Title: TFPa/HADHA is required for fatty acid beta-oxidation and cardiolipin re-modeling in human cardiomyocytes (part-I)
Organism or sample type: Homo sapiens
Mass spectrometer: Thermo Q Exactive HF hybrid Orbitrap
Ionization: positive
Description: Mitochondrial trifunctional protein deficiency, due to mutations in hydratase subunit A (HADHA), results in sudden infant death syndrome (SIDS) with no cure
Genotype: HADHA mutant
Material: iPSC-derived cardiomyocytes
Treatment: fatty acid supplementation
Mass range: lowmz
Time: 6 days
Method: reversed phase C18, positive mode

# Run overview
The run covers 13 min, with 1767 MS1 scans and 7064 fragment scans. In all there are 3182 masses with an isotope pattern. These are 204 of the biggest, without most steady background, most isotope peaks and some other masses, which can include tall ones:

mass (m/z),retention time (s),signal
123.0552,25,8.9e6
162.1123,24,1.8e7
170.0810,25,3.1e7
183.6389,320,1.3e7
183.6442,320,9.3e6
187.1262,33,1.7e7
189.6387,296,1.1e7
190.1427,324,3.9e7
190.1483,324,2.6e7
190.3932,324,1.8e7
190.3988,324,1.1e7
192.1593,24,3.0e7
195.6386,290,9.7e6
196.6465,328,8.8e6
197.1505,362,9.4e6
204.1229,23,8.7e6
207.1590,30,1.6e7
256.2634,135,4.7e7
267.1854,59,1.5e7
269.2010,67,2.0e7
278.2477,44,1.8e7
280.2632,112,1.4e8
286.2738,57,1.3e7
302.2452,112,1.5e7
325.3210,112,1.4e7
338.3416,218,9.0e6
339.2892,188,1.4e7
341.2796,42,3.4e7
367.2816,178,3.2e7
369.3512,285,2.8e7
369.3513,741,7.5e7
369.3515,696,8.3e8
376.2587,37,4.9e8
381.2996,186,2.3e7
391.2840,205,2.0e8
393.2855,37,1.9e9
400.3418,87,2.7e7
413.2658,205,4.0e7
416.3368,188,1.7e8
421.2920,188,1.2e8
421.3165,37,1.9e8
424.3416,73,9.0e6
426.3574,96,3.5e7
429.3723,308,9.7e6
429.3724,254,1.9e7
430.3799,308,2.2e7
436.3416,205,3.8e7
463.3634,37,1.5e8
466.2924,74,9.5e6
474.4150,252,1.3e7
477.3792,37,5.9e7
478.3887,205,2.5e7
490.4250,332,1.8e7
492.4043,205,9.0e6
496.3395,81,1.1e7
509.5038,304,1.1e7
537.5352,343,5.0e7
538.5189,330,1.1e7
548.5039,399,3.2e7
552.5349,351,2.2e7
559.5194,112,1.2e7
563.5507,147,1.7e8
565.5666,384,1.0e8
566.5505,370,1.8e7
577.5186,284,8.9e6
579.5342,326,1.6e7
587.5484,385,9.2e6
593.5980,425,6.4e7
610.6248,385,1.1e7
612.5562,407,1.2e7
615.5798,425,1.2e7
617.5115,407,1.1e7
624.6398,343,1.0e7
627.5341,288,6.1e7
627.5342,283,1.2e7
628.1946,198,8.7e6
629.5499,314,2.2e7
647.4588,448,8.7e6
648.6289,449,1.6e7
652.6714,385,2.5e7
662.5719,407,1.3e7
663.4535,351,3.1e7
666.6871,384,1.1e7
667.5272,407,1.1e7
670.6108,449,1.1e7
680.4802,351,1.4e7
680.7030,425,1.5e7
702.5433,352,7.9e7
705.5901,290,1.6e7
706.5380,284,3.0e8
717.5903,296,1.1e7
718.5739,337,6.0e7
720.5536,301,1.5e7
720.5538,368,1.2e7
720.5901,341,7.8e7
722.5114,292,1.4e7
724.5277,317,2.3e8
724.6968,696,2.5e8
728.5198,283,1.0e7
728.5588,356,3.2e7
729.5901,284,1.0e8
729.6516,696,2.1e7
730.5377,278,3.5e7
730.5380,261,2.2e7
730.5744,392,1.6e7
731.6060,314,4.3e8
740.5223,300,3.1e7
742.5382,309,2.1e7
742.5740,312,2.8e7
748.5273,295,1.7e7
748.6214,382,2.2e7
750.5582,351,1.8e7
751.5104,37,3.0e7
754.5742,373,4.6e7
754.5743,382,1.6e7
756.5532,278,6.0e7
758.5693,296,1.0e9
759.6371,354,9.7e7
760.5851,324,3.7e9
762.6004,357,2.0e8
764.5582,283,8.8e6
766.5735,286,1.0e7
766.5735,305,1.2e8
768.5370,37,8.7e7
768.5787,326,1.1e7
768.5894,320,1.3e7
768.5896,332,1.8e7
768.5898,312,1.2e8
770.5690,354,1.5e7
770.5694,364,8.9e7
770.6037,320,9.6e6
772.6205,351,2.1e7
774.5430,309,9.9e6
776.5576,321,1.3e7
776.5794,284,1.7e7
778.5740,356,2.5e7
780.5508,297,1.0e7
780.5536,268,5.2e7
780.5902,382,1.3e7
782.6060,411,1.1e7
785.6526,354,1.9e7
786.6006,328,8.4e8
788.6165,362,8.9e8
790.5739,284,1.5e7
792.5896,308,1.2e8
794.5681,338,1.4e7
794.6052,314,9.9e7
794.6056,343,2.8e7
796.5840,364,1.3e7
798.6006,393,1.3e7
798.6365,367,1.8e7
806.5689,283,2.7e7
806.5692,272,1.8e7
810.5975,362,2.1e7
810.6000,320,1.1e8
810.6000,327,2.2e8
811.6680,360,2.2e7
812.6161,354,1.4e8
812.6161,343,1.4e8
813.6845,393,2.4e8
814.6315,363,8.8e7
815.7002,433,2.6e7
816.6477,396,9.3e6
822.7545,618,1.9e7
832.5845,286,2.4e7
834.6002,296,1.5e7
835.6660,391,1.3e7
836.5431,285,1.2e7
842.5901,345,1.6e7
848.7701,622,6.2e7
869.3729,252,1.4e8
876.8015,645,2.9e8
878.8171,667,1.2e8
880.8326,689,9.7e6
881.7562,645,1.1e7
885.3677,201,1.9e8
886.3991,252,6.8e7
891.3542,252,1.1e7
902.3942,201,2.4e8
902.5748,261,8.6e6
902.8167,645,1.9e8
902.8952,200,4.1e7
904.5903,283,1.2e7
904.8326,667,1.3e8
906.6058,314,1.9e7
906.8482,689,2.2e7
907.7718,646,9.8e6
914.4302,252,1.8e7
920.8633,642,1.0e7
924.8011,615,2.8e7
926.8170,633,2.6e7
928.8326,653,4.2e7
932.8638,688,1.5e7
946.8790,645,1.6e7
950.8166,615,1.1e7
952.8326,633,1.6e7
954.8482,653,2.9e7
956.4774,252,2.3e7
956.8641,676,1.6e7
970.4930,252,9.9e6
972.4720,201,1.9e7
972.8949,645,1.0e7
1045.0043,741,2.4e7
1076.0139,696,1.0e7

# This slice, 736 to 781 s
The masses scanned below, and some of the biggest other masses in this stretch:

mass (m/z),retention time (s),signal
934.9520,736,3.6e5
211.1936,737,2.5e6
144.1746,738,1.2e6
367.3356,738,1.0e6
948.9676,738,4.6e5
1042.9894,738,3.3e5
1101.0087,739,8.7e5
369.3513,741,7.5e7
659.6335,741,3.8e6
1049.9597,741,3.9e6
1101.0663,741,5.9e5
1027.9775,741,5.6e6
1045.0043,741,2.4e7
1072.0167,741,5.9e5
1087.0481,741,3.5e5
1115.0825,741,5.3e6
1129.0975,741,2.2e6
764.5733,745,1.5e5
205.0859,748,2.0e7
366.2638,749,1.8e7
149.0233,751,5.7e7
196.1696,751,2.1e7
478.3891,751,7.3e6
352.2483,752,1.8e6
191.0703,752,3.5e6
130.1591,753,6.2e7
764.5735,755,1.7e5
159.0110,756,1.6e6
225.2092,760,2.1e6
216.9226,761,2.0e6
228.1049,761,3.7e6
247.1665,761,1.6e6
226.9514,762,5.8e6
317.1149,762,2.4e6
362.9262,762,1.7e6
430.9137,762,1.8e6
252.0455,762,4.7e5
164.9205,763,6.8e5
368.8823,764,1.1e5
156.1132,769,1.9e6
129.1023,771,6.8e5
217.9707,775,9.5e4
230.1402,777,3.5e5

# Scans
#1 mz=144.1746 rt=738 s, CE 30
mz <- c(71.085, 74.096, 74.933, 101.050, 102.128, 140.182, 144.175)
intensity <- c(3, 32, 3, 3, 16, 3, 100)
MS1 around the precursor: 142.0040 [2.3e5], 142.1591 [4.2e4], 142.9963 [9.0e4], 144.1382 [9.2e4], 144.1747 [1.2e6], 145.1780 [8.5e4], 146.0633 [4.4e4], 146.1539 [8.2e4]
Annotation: The ion is C9H22N+. Class: Organonitrogen compounds.
Peaks:
71.085: C5H11+ loss of C4H11N
74.096: C4H12N+ loss of C5H10
102.128: C6H16N+ loss of C3H6
144.175: C9H22N+ (precursor)

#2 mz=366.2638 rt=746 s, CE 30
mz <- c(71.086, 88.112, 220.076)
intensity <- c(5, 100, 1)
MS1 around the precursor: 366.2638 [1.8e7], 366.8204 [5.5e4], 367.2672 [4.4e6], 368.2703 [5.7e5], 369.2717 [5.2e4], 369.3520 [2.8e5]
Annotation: The ion is C21H36NO4+.
Peaks:
71.086: C5H11+
88.112: C5H14N+

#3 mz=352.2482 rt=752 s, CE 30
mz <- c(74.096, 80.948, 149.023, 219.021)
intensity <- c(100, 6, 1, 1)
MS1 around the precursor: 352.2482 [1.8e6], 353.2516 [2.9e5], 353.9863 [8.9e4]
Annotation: The ion is C20H34NO4+.
Peaks:
74.096: C4H12N+

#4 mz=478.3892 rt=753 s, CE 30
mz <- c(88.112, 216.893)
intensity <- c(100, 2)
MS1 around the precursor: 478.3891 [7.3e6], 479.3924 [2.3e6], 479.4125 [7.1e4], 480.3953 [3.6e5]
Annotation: The ion is C29H52NO4+. Class: Steroids and steroid derivatives.
Peaks:
88.112: C5H14N+

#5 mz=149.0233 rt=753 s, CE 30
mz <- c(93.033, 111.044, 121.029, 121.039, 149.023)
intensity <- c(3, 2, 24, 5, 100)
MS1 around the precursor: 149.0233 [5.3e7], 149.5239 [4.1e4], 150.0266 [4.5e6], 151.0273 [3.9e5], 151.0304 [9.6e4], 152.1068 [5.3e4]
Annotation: The ion is C8H5O3+.
Peaks:
93.033: C6H5O+ loss of C2O2
121.029: C7H5O2+ loss of CO
149.023: C8H5O3+ (precursor)

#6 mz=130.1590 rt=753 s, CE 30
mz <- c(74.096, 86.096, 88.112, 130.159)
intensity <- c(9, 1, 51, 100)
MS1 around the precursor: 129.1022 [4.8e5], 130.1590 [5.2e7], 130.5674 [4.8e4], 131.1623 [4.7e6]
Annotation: The ion is C8H20N+. Class: Organonitrogen compounds.
Peaks:
74.096: C4H12N+ loss of C4H8
88.112: C5H14N+ loss of C3H6
130.159: C8H20N+ (precursor)

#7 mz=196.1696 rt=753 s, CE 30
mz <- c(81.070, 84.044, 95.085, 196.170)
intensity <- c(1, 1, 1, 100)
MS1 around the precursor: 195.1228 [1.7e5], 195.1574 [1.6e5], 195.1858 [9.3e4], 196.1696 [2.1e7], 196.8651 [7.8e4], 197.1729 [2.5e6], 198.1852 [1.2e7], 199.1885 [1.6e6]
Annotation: The ion is C12H22NO+.
Peaks:
81.070: C6H9+
84.044: C4H6NO+
95.085: C7H11+
196.170: C12H22NO+ (precursor)

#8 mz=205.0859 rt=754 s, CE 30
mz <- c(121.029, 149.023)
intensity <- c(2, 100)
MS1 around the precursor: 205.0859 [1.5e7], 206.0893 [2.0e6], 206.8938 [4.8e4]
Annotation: The ion is C12H13O3+.
Peaks:
149.023: C8H5O3+ loss of C4H8

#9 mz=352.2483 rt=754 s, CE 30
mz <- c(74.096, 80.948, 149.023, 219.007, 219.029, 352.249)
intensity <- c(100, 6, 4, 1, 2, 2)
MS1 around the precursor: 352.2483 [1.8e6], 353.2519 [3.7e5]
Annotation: Tentative composition C20H34NO4+.
Peaks:
74.096: C4H12N+
352.249: C20H34NO4+ (precursor)

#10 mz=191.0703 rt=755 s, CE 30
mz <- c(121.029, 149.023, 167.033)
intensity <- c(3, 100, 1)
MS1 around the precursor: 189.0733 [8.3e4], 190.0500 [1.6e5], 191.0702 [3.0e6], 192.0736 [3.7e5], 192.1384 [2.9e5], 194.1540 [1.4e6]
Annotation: The ion is C11H11O3+.
Ranked candidates for C11H12O4 [M+H-H2O]+:
2-propoxycarbonylbenzoic acid, CCCOC(=O)c1ccccc1C(=O)O: 0.40
none of these: 0.60
Peaks:
149.023: C8H5O3+ loss of C3H6

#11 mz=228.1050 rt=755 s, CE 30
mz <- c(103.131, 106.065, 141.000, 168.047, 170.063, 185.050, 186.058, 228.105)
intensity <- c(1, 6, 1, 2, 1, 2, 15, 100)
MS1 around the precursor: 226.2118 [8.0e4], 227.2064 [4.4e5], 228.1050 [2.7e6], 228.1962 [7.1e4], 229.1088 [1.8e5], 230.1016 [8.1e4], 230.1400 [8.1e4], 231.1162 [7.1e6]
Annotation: Best formula C11H17NO2S as [M+H]+; not identified further.
Peaks:
106.065: C7H8N+
141.000: C6H5O2S+ loss of C5H13N
168.047: C8H10NOS+ loss of C3H8O
170.063: C8H12NOS+ loss of C3H6O
185.050: C8H11NO2S+•
186.058: C8H12NO2S+ loss of C3H6
228.105: C11H18NO2S+ (precursor)

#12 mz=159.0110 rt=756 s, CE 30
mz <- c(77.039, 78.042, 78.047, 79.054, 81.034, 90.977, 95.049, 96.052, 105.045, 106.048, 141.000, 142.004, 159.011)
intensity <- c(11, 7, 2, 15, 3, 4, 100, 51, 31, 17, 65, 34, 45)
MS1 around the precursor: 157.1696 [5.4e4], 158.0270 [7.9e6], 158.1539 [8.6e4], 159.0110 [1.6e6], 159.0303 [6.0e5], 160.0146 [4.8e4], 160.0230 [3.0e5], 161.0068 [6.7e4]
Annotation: [M+H]+ of C6H6O3S: Benzenesulfonic acid, O=S(=O)(O)c1ccccc1. Class: Benzene and substituted derivatives.
Ranked candidates for C6H6O3S [M+H]+:
Benzenesulfonic acid, O=S(=O)(O)c1ccccc1: 0.96
none of these: 0.04
Peaks:
77.039: C6H5+ phenyl
79.054: C6H7+ loss of SO3
95.049: C6H7O+ loss of O2S
141.000: C6H5O2S+ loss of H2O
159.011: C6H7O3S+ (precursor)

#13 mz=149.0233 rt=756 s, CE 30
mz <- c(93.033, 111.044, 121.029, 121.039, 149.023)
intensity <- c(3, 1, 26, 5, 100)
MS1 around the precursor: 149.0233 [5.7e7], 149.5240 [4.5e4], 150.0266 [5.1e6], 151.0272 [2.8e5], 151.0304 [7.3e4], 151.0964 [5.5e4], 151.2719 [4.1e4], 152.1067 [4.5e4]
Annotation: The ion is C8H5O3+.
Peaks:
93.033: C6H5O+ loss of C2O2
121.029: C7H5O2+ loss of CO
149.023: C8H5O3+ (precursor)

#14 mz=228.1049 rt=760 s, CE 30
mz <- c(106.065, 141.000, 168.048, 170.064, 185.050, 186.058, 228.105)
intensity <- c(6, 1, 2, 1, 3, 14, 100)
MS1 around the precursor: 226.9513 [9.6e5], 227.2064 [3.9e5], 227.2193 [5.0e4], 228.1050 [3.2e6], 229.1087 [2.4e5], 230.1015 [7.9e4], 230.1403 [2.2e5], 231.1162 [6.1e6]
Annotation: Level 4: C11H17NO2S | [M+H]+.
Peaks:
106.065: C7H8N+
168.048: C8H10NOS+ loss of C3H8O
170.064: C8H12NOS+ loss of C3H6O
185.050: C8H11NO2S+•
186.058: C8H12NO2S+ loss of C3H6
228.105: C11H18NO2S+ (precursor)

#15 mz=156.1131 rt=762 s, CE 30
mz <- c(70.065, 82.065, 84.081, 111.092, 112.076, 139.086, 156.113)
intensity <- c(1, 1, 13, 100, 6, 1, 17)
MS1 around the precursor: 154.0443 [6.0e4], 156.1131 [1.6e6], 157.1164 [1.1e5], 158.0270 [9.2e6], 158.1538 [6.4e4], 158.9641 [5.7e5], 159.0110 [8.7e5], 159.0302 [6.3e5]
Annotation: C7H14N3O+; most likely C7H13N3O as [M+H]+. No structure assigned.
Peaks:
84.081: C5H10N+ loss of C2H4N2O
111.092: C6H11N2+ loss of CH3NO
112.076: C6H10NO+ loss of CH4N2
156.113: C7H14N3O+ (precursor)

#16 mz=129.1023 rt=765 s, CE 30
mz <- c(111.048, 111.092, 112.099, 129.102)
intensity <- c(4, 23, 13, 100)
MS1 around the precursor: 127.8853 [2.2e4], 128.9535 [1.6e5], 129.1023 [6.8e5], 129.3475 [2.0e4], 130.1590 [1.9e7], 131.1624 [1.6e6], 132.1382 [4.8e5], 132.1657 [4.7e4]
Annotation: The ion is C6H13N2O+.
Peaks:
111.092: C6H11N2+ loss of H2O
129.102: C6H13N2O+ (precursor)

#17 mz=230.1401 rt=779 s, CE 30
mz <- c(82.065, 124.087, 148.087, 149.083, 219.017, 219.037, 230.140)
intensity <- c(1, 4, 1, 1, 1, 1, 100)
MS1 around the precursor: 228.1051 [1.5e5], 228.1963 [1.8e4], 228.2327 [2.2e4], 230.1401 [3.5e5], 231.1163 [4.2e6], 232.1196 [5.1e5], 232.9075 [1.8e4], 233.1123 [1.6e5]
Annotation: The ion is C12H16N5+.
Peaks:
82.065: C5H8N+
124.087: C6H10N3+
148.087: C8H10N3+ loss of C4H6N2
149.083: C7H9N4+ loss of C5H7N
230.140: C12H16N5+ (precursor)

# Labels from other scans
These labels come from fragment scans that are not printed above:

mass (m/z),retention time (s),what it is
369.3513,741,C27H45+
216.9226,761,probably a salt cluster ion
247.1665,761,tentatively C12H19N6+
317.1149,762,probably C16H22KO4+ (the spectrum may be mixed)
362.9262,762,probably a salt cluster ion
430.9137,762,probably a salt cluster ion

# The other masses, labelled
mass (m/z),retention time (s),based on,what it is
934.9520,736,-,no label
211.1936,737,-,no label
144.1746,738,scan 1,C9H22N+
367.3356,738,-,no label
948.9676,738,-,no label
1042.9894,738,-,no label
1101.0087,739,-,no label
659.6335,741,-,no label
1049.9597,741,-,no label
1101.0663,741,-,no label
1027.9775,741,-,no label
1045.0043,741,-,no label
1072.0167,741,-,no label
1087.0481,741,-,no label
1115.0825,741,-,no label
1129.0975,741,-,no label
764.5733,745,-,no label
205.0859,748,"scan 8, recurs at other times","C12H13O3+ (perhaps background, or a peak's tail)"
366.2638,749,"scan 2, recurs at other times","C21H36NO4+ (perhaps background, or a peak's tail)"
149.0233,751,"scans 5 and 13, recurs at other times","C8H5O3+ (perhaps background, or a peak's tail)"
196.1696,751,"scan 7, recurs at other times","C12H22NO+ (perhaps background, or a peak's tail)"
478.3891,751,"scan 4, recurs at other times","C29H52NO4+ (perhaps background, or a peak's tail)"
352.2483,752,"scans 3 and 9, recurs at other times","C20H34NO4+ (perhaps background, or a peak's tail)"
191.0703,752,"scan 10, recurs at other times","C11H11O3+ (perhaps background, or a peak's tail)"
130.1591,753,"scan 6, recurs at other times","C8H20N+ (perhaps background, or a peak's tail)"
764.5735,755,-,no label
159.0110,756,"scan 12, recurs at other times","Benzenesulfonic acid, C6H6O3S [M+H]+, usually a lab contaminant (perhaps background, or a peak's tail)"
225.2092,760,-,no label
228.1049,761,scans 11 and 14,probably C11H17NO2S [M+H]+
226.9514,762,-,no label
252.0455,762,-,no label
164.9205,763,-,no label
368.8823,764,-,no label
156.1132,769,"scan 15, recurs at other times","probably C7H13N3O [M+H]+ (perhaps background, or a peak's tail)"
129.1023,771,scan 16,C6H13N2O+
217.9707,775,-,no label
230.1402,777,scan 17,C12H16N5+